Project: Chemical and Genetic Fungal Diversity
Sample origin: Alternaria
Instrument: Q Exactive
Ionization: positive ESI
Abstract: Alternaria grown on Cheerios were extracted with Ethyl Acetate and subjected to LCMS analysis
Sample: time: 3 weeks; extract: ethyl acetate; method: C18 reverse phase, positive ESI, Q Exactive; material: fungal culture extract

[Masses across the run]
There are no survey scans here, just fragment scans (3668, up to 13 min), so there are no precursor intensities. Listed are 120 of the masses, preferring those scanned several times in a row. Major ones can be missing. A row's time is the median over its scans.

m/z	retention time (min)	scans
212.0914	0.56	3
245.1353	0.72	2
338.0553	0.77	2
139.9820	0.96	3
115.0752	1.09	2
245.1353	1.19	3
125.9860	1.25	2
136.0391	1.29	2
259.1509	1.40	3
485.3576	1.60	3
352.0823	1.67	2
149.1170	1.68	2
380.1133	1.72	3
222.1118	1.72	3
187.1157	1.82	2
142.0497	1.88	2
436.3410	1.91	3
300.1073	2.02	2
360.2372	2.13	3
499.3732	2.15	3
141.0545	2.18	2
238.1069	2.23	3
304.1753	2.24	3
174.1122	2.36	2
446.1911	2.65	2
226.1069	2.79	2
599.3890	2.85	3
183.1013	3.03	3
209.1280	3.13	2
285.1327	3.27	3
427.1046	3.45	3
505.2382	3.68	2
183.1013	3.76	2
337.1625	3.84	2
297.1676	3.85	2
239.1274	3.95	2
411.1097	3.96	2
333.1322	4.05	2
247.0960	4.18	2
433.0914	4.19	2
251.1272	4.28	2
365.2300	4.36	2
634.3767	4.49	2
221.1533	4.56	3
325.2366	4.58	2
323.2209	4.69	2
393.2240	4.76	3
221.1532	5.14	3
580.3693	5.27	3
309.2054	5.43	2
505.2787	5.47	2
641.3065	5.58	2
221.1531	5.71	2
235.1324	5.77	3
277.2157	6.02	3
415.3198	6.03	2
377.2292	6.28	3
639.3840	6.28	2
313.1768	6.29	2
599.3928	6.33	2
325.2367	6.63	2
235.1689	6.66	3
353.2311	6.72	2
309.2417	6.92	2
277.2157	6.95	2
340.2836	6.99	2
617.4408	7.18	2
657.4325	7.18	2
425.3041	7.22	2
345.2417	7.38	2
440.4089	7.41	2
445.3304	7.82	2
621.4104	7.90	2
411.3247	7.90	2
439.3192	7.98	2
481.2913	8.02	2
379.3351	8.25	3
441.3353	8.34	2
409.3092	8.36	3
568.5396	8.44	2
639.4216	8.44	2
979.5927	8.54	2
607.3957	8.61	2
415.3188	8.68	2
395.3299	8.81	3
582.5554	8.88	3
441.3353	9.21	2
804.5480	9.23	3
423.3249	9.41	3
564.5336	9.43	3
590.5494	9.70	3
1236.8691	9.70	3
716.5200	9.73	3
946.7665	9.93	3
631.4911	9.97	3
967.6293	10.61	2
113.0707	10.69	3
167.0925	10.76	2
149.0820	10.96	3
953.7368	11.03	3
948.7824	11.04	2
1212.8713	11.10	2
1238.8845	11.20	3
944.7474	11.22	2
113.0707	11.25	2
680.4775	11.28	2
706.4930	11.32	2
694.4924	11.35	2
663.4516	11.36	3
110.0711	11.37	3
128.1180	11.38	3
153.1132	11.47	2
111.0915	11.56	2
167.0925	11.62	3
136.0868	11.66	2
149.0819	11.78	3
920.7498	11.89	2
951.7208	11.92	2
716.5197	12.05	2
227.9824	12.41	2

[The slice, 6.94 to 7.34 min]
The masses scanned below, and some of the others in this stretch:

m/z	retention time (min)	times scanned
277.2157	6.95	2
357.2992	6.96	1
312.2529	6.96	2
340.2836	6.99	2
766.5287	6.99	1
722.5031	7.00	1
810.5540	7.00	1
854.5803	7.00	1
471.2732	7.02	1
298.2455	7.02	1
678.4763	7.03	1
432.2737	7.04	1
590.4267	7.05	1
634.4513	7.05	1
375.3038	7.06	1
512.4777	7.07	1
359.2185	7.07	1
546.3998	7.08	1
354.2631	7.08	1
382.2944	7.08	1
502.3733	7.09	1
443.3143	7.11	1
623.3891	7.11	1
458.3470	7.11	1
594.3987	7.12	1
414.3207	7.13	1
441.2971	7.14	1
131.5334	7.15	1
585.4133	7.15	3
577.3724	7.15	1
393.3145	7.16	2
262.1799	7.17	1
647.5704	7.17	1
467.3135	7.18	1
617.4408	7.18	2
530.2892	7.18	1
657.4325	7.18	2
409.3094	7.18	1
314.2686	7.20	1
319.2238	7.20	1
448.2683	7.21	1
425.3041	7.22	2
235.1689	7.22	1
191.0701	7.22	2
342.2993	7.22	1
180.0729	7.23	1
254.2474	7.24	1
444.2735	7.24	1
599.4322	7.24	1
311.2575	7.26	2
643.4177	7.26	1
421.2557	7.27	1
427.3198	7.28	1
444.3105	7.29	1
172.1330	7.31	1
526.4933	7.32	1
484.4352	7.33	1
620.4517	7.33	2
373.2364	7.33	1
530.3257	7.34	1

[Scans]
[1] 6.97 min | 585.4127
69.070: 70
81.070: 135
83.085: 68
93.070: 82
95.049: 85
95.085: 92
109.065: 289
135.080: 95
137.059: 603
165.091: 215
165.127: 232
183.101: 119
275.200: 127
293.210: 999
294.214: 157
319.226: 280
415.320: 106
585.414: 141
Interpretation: Composition C36H57O6+; not identified further. (p = 0.96).
Peaks:
m/z 585.414 C36H57O6+ (precursor)
m/z 415.320 C27H43O3+
m/z 319.226 C20H31O3+
m/z 293.210 C18H29O3+
m/z 275.200 C18H27O2+
m/z 183.101 C10H15O3+
m/z 165.127 C11H17O+
m/z 165.091 C10H13O2+
m/z 137.059 C8H9O2+
m/z 135.080 C9H11O+
m/z 109.065 C7H9O+
m/z 95.085 C7H11+
m/z 95.049 C6H7O+
m/z 93.070 C7H9+
m/z 83.085 C6H11+
m/z 81.070 C6H9+
m/z 69.070 C5H9+

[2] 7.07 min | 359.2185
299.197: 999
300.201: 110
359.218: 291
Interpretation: Likely formula C20H32O4 ([M+Na]+, ion C20H32NaO4+). (p = 0.98).
Peaks:
m/z 359.218 C20H32NaO4+ (precursor)
m/z 299.197 C18H28NaO2+ (loss of C2H4O2)
Ranked candidates for C20H32O4 [M+Na]+:
8-acetyloxyoctadeca-9,12,15-trienoic acid, CCC=CCC=CCC=CC(CCCCCCC(=O)O)OC(C)=O 0.15
CC(=O)OC1(C)CCC2C3CCC(CC(=O)O)C(C)C3CCC21C 0.08
9-acetyloxyoctadeca-10,12,15-trienoic acid, CCC=CCC=CC=CC(CCCCCCCC(=O)O)OC(C)=O 0.08
CC(=O)OC1CC(C)C2(CCCC(=O)O2)C2(C)CCCC(C)(C)C12 0.04
not listed 0.65

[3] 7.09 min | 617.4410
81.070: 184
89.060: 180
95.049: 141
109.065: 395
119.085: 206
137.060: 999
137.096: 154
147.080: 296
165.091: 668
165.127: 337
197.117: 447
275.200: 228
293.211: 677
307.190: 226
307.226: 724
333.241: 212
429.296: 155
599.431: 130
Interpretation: Likely formula C37H60O7 ([M+H]+, ion C37H61O7+). (p = 0.77).
Peaks:
m/z 599.431 C37H59O6+ (loss of H2O)
m/z 333.241 C21H33O3+
m/z 307.226 C19H31O3+
m/z 307.190 C18H27O4+
m/z 293.211 C18H29O3+
m/z 275.200 C18H27O2+
m/z 197.117 C11H17O3+
m/z 165.127 C11H17O+
m/z 165.091 C10H13O2+
m/z 147.080 C10H11O+
m/z 137.096 C9H13O+
m/z 137.060 C8H9O2+
m/z 119.085 C9H11+
m/z 109.065 C7H9O+
m/z 95.049 C6H7O+
m/z 81.070 C6H9+

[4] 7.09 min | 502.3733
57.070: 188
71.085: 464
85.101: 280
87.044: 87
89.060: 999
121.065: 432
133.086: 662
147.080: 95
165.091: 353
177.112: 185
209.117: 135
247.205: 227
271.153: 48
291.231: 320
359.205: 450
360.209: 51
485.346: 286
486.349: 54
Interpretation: Likely formula C27H48O7 ([M+NH4]+, ion C27H52NO7+). (p = 0.98).
Peaks:
m/z 485.346 C27H49O7+ (loss of NH3)
m/z 359.205 C18H31O7+
m/z 271.153 C14H23O5+
m/z 247.205 C17H27O+
m/z 209.117 C12H17O3+
m/z 165.091 C10H13O2+
m/z 147.080 C10H11O+
m/z 121.065 C8H9O+
m/z 87.044 C4H7O2+
m/z 85.101 C6H13+
m/z 71.085 C5H11+
m/z 57.070 C4H9+
Ranked candidates for C27H48O7 [M+NH4]+:
CCCCCCC(C)(C)c1ccc(OCCOCCOCCOCCOCCOCCO)cc1 0.21
CCCCCCCCCc1ccc(OCCOCCOCCOCCOCCOCCO)cc1 0.14
not listed 0.65

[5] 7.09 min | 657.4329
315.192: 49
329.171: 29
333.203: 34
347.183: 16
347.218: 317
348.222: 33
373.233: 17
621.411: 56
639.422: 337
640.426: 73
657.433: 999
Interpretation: Likely formula C37H62O8 ([M+Na]+, ion C37H62NaO8+). (p = 0.86).
Peaks:
m/z 657.433 C37H62NaO8+ (precursor)
m/z 639.422 C37H60NaO7+ (loss of H2O)
m/z 347.218 C19H32NaO4+
m/z 347.183 C18H28NaO5+
m/z 333.203 C18H30NaO4+
m/z 329.171 C18H26NaO4+
m/z 315.192 C18H28NaO3+

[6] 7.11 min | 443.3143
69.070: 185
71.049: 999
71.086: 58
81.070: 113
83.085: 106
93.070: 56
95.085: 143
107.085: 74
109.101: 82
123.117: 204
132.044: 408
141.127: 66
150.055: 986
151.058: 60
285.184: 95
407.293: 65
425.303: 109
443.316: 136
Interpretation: Likely formula C28H42O4 ([M+H]+, ion C28H43O4+). (p = 0.72).
Peaks:
m/z 443.316 C28H43O4+ (precursor)
m/z 425.303 C28H41O3+ (loss of H2O)
m/z 407.293 C28H39O2+ (loss of 2 H2O)
m/z 285.184 C19H25O2+
m/z 141.127 C9H17O+
m/z 123.117 C9H15+
m/z 109.101 C8H13+
m/z 107.085 C8H11+
m/z 95.085 C7H11+
m/z 93.070 C7H9+
m/z 83.085 C6H11+
m/z 81.070 C6H9+
m/z 71.086 C5H11+
m/z 71.049 C4H7O+
m/z 69.070 C5H9+

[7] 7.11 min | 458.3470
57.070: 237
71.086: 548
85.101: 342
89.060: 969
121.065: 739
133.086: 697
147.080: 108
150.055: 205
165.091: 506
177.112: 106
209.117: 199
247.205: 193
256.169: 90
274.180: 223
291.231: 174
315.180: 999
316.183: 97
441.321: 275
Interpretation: Composition C25H48NO6+; not identified further. (p = 1.00). Likely class: Benzene and substituted derivatives.
Peaks:
m/z 441.321 C25H45O6+ (loss of NH3)
m/z 315.180 C16H27O6+
m/z 247.205 C17H27O+
m/z 209.117 C12H17O3+
m/z 165.091 C10H13O2+
m/z 150.055 C8H8NO2+
m/z 147.080 C10H11O+
m/z 121.065 C8H9O+
m/z 85.101 C6H13+
m/z 71.086 C5H11+
m/z 57.070 C4H9+

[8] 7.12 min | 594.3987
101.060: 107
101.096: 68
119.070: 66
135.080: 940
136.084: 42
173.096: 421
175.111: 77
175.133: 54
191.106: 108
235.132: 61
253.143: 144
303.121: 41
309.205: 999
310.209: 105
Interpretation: Likely formula C33H52O8 ([M+NH4]+, ion C33H56NO8+). (p = 0.99). Likely class: Benzene and substituted derivatives.
Peaks:
m/z 309.205 C18H29O4+
m/z 253.143 C14H21O4+
m/z 235.132 C14H19O3+
m/z 191.106 C12H15O2+
m/z 175.133 C9H19O3+
m/z 175.111 C12H15O+
m/z 173.096 C12H13O+
m/z 135.080 C9H11O+
m/z 119.070 C5H11O3+
m/z 101.096 C6H13O+
m/z 101.060 C5H9O2+
Ranked candidates for C33H52O8 [M+NH4]+:
CCCCOCCOCC(O)COc1ccc(C(C)(C)c2ccc(OCC(O)COCCOCCCC)cc2)cc1 (in silico) 0.21
not listed 0.79

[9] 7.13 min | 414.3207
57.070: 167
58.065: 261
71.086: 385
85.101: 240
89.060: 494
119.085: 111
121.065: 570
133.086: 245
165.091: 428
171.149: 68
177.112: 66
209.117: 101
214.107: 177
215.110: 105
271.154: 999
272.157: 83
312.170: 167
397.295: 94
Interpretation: Composition C23H44NO5+; not identified further. (p = 1.00).
Peaks:
m/z 397.295 C23H41O5+ (loss of NH3)
m/z 271.154 C14H23O5+
m/z 214.107 C10H16NO4+
m/z 209.117 C12H17O3+
m/z 165.091 C10H13O2+
m/z 121.065 C8H9O+
m/z 119.085 C9H11+
m/z 85.101 C6H13+
m/z 71.086 C5H11+
m/z 57.070 C4H9+

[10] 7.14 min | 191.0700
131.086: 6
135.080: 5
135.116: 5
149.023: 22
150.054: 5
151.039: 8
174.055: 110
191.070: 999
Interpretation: Probably not a sample metabolite as such: calcium adduct ion, CaC5H15N2O3+. This scan alone may not settle the call. (p = 0.73)

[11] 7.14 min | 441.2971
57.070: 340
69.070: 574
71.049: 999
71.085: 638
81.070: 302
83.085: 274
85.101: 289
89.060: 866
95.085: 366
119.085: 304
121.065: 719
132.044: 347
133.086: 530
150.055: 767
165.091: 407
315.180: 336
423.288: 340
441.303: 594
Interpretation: Low-mass fragments fit 165.091 C10H13O2+, 133.086 C6H13O3+, 121.065 C8H9O+, 119.085 C9H11+, 95.085 C7H11+, 89.060 C4H9O2+, 85.101 C6H13+, 83.085 C6H11+, 81.070 C6H9+, 71.085 C5H11+, 71.049 C4H7O+, 69.070 C5H9+, 57.070 C4H9+. Commonly read as 133.086 (polyethylene glycol unit), 89.060 (polyethylene glycol unit), though other structures fit.

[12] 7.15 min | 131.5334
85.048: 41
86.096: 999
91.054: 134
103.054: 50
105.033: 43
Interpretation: No confident match or formula.

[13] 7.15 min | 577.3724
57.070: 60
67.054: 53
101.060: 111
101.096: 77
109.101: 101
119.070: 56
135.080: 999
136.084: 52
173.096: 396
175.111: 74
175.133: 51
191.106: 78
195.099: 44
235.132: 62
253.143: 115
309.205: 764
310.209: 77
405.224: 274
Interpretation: Appears at about the same time as scan 8, and together they fit one molecule, C33H52O8, as [M+NH4]+ there and [M+H]+ here. So this ion is probably C33H53O8+.
Peaks:
m/z 309.205 C18H29O4+
m/z 253.143 C14H21O4+
m/z 235.132 C14H19O3+
m/z 191.106 C12H15O2+
m/z 175.133 C9H19O3+
m/z 175.111 C12H15O+
m/z 173.096 C12H13O+
m/z 135.080 C9H11O+
m/z 119.070 C5H11O3+
m/z 109.101 C8H13+
m/z 101.096 C6H13O+
m/z 101.060 C5H9O2+
m/z 67.054 C5H7+
m/z 57.070 C4H9+
Ranked candidates for C33H52O8 [M+H]+:
CCCCOCCOCC(O)COc1ccc(C(C)(C)c2ccc(OCC(O)COCCOCCCC)cc2)cc1 (in silico) 0.17
not listed 0.83

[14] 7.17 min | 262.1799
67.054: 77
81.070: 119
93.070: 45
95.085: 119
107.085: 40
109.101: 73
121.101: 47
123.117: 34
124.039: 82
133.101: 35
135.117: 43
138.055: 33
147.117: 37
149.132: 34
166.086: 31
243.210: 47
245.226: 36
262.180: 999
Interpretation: Composition C16H24NO2+; not identified further. (p = 0.99).
Peaks:
m/z 262.180 C16H24NO2+ (precursor)
m/z 166.086 C9H12NO2+ (loss of C7H12)
m/z 149.132 C11H17+
m/z 147.117 C11H15+
m/z 138.055 C7H8NO2+
m/z 135.117 C10H15+
m/z 133.101 C10H13+
m/z 124.039 C6H6NO2+
m/z 123.117 C9H15+
m/z 109.101 C8H13+
m/z 107.085 C8H11+
m/z 95.085 C7H11+
m/z 93.070 C7H9+
m/z 81.070 C6H9+
m/z 67.054 C5H7+

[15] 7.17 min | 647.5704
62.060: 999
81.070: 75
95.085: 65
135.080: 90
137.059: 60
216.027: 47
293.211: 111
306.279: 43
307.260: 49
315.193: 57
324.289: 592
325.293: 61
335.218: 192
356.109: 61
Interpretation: Composition C40H75N2O4+; not identified further. (p = 0.94).
Peaks:
m/z 324.289 C20H38NO2+
m/z 306.279 C20H36NO+
m/z 293.211 C18H29O3+
m/z 137.059 C8H9O2+
m/z 135.080 C9H11O+
m/z 95.085 C7H11+
m/z 81.070 C6H9+
m/z 62.060 C2H8NO+

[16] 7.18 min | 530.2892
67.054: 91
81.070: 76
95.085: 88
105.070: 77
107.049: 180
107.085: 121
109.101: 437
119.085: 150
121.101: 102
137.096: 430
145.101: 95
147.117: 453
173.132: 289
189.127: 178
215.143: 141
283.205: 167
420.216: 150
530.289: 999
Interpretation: Tentative formulas, best first: C33H40NO5+ 0.89. Under C33H40NO5+: fragment formulas: 420.216 C26H30NO4+, 283.205 C20H27O+, 215.143 C15H19O+, 189.127 C13H17O+, 173.132 C13H17+, 147.117 C11H15+, 145.101 C11H13+, 137.096 C9H13O+, 119.085 C9H11+, 109.101 C8H13+, 107.085 C8H11+, 107.049 C7H7O+, 105.070 C8H9+, 95.085 C7H11+, 81.070 C6H9+, 67.054 C5H7+.

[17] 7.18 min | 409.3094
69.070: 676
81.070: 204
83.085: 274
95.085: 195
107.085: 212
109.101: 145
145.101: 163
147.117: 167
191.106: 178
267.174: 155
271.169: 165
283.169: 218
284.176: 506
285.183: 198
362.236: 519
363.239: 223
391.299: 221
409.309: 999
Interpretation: Ion formula probably C28H41O2+. (p = 0.81).
Peaks:
m/z 409.309 C28H41O2+ (precursor)
m/z 391.299 C28H39O+ (loss of H2O)
m/z 284.176 C19H24O2+•
m/z 283.169 C19H23O2+
m/z 271.169 C18H23O2+
m/z 267.174 C19H23O+
m/z 191.106 C12H15O2+
m/z 147.117 C11H15+
m/z 145.101 C11H13+
m/z 109.101 C8H13+
m/z 107.085 C8H11+
m/z 95.085 C7H11+
m/z 83.085 C6H11+
m/z 81.070 C6H9+
m/z 69.070 C5H9+

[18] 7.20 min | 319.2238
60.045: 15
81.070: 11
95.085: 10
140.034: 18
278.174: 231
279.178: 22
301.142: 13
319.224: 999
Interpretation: Composition C18H32NaO3+; not identified further. This ion alone may not settle the call.

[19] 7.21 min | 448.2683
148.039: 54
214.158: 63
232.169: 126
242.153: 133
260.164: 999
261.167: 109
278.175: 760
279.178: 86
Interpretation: Tentative formulas, best first: C25H38NO6+ 0.72. Under C25H38NO6+: fragment formulas: 278.175 C16H24NO3+, 260.164 C16H22NO2+, 242.153 C16H20NO+, 232.169 C15H22NO+, 214.158 C15H20N+, 148.039 C8H6NO2+.

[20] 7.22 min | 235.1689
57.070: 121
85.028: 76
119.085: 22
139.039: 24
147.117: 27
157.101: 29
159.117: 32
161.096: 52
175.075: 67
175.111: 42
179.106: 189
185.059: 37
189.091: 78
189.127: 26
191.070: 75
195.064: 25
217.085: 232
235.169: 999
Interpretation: Likely formula C15H22O2 ([M+H]+, ion C15H23O2+). (p = 0.95).
Peaks:
m/z 235.169 C15H23O2+ (precursor)
m/z 189.127 C13H17O+ (loss of C2H6O)
m/z 179.106 C11H15O2+ (loss of C4H8)
m/z 175.111 C12H15O+ (loss of C3H8O)
m/z 161.096 C11H13O+ (loss of C4H10O)
m/z 159.117 C12H15+ (loss of C3H8O2)
m/z 157.101 C12H13+
m/z 147.117 C11H15+ (loss of C4H8O2)
m/z 119.085 C9H11+
m/z 85.028 C4H5O2+
m/z 57.070 C4H9+
Ranked candidates for C15H22O2 [M+H]+:
3,5-Ditert-butyl-4-hydroxybenzaldehyde, CC(C)(C)c1cc(C=O)cc(C(C)(C)C)c1O 0.38
3,5-Di-tert-butylsalicylaldehyde, CC(C)(C)c1cc(C=O)c(O)c(C(C)(C)C)c1 0.19
3,5-Di-tert-butylbenzoic acid, CC(C)(C)c1cc(C(=O)O)cc(C(C)(C)C)c1 0.04
not listed 0.39

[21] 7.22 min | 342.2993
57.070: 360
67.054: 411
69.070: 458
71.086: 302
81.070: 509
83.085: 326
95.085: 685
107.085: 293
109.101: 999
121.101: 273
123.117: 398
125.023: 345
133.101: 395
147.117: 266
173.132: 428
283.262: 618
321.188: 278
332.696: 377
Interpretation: Ion formula probably C20H40NO3+. (p = 0.82).
Peaks:
m/z 283.262 C18H35O2+ (loss of C2H5NO)
m/z 173.132 C13H17+
m/z 147.117 C11H15+
m/z 133.101 C10H13+
m/z 123.117 C9H15+
m/z 109.101 C8H13+
m/z 107.085 C8H11+
m/z 95.085 C7H11+
m/z 83.085 C6H11+
m/z 81.070 C6H9+
m/z 71.086 C5H11+
m/z 69.070 C5H9+
m/z 67.054 C5H7+
m/z 57.070 C4H9+

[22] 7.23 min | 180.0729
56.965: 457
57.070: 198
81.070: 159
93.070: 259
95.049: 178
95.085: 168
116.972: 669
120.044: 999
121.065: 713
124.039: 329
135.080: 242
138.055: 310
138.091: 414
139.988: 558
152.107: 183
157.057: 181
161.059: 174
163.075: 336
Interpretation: Low-mass fragments fit 57.070 C4H9+.

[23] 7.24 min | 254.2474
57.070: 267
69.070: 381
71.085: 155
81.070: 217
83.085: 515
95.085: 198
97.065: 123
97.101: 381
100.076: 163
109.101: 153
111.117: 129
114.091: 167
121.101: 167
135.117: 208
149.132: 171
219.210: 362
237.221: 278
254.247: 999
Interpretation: Likely formula C16H31NO ([M+H]+, ion C16H32NO+). (p = 0.75). Likely class: Fatty Acyls.
Peaks:
m/z 254.247 C16H32NO+ (precursor)
m/z 237.221 C16H29O+ (loss of NH3)
m/z 219.210 C16H27+ (loss of H2O + NH3)
m/z 135.117 C10H15+
m/z 114.091 C6H12NO+
m/z 111.117 C8H15+
m/z 109.101 C8H13+
m/z 100.076 C5H10NO+
m/z 97.101 C7H13+
m/z 97.065 C6H9O+
m/z 95.085 C7H11+
m/z 83.085 C6H11+
m/z 81.070 C6H9+
m/z 71.085 C5H11+
m/z 69.070 C5H9+
m/z 57.070 C4H9+

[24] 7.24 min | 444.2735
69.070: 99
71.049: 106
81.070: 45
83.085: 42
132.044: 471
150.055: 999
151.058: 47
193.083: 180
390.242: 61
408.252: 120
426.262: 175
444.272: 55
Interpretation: Composition C26H38NO5+; not identified further. (p = 0.94).
Peaks:
m/z 444.272 C26H38NO5+ (precursor)
m/z 426.262 C26H36NO4+ (loss of H2O)
m/z 408.252 C26H34NO3+ (loss of 2 H2O)
m/z 390.242 C26H32NO2+ (loss of 3 H2O)
m/z 150.055 C8H8NO2+
m/z 132.044 C8H6NO+
m/z 83.085 C6H11+
m/z 81.070 C6H9+
m/z 71.049 C4H7O+
m/z 69.070 C5H9+

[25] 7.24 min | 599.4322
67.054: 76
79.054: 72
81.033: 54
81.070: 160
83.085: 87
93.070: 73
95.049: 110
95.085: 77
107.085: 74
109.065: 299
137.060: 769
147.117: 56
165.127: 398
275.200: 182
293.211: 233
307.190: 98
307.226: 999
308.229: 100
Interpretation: Comes out with scan 3, and the two masses fit one molecule, C37H60O7, as [M+H]+ there and [M+H-H2O]+ here. Going by this scan only: Low-mass fragments fit 165.127 C11H17O+, 147.117 C11H15+, 137.060 C8H9O2+, 109.065 C7H9O+, 107.085 C8H11+, 95.085 C7H11+, 95.049 C6H7O+, 93.070 C7H9+, 83.085 C6H11+, 81.070 C6H9+, 81.033 C5H5O+, 79.054 C6H7+, 67.054 C5H7+. Tentative formulas, best first: C34H63O6S+ 0.10.

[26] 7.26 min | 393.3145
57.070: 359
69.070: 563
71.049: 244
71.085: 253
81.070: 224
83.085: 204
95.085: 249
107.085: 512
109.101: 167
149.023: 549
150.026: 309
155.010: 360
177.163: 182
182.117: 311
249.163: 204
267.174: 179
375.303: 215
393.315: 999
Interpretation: Composition C28H41O+; not identified further. This scan alone may not settle the call. (p = 0.95).
Peaks:
m/z 393.315 C28H41O+ (precursor)
m/z 375.303 C28H39+ (loss of H2O)
m/z 267.174 C19H23O+
m/z 249.163 C19H21+
m/z 177.163 C13H21+
m/z 109.101 C8H13+
m/z 107.085 C8H11+
m/z 95.085 C7H11+
m/z 83.085 C6H11+
m/z 81.070 C6H9+
m/z 71.085 C5H11+
m/z 71.049 C4H7O+
m/z 69.070 C5H9+
m/z 57.070 C4H9+

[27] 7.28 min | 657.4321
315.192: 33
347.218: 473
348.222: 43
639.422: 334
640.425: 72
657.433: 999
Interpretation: Likely formula C37H62O8 ([M+Na]+, ion C37H62NaO8+). (p = 0.86).
Peaks:
m/z 657.433 C37H62NaO8+ (precursor)
m/z 639.422 C37H60NaO7+ (loss of H2O)
m/z 347.218 C19H32NaO4+
m/z 315.192 C18H28NaO3+

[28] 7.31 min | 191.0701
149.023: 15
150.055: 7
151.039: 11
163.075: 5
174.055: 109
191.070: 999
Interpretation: Probably not a sample metabolite as such: calcium adduct ion, CaC5H15N2O3+. This scan alone may not settle the call. (p = 0.73)

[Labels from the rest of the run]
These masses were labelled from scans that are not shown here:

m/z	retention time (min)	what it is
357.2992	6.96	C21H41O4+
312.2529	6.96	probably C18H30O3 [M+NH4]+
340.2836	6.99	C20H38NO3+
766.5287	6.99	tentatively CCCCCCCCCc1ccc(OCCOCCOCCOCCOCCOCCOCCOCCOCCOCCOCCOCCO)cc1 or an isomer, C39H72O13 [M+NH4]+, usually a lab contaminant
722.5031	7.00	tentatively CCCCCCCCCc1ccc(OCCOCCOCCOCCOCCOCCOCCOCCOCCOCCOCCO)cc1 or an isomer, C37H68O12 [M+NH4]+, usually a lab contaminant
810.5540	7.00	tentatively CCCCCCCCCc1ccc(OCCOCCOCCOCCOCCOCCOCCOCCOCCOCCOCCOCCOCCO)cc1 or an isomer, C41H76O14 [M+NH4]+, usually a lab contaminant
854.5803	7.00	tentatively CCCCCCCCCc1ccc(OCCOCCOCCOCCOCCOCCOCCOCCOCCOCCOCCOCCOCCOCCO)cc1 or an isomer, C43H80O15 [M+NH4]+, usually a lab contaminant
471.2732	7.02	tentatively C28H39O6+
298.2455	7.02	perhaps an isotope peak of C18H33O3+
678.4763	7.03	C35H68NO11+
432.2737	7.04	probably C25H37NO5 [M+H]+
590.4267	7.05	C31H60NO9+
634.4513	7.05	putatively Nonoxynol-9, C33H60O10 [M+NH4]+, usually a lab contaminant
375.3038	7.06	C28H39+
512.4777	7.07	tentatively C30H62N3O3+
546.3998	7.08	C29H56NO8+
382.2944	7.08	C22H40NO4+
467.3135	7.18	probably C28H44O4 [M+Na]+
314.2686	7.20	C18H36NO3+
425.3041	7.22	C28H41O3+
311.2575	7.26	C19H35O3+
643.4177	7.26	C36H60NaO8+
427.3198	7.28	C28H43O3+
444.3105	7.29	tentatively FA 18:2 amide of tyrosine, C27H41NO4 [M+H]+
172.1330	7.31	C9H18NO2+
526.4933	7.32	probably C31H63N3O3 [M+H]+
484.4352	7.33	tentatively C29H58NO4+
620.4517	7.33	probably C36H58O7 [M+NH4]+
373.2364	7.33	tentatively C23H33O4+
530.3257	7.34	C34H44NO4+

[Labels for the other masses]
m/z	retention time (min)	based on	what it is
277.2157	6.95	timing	probably [M+H-H2O]+ of the molecule that gives 312.2529 (C18H30O3)
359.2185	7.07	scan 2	probably C20H32O4 [M+Na]+
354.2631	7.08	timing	probably [M+NH4]+ of the molecule that gives 359.2185 (C20H32O4)
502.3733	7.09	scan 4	probably C27H48O7 [M+NH4]+
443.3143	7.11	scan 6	probably C28H42O4 [M+H]+
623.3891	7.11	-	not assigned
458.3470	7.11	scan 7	C25H48NO6+
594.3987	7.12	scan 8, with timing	probably [M+NH4]+ of the molecule that gives 577.3724 (C33H52O8)
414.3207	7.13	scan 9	C23H44NO5+
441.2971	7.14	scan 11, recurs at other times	not assigned (perhaps background, or a peak's tail)
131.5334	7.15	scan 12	not assigned
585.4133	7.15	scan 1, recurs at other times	C36H57O6+ (perhaps background, or a peak's tail)
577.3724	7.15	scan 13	probably C33H52O8 [M+H]+
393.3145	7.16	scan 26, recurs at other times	probably C28H41O+ (perhaps background, or a peak's tail)
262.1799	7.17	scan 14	C16H24NO2+
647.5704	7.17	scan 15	C40H75N2O4+
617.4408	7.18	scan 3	probably C37H60O7 [M+H]+
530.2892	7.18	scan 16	not assigned
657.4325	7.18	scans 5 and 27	probably C37H62O8 [M+Na]+
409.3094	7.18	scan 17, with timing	probably [M+H-2H2O]+ of the molecule that gives 467.3135 (C28H44O4)
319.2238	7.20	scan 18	probably C18H32NaO3+
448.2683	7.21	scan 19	not assigned
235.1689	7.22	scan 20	probably C15H22O2 [M+H]+
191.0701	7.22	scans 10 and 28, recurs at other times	probably a calcium adduct ion (perhaps background, or a peak's tail)
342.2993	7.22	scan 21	tentatively C20H40NO3+
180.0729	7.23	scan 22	not assigned
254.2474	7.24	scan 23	probably C16H31NO [M+H]+
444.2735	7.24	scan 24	C26H38NO5+
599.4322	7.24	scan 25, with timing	probably [M+H-H2O]+ of the molecule that gives 617.4408 (C37H60O7)
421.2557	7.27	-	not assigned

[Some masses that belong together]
- At 6.96 min, 2 masses probably come from one molecule, C18H30O3: 312.2529 [M+NH4]+ and 277.2157 [M+H-H2O]+.
- At 7.07 min, 2 masses probably come from one molecule, C20H32O4: 359.2185 [M+Na]+ and 354.2631 [M+NH4]+.
- At 7.15 min, 2 masses probably come from one molecule, C33H52O8: 577.3724 [M+H]+ and 594.3987 [M+NH4]+.
- At 7.18 min, 2 masses probably come from one molecule, C28H44O4: 467.3135 [M+Na]+ and 409.3094 [M+H-2H2O]+.
- At 7.18 min, 2 masses probably come from one molecule, C37H60O7: 617.4408 [M+H]+ and 599.4322 [M+H-H2O]+.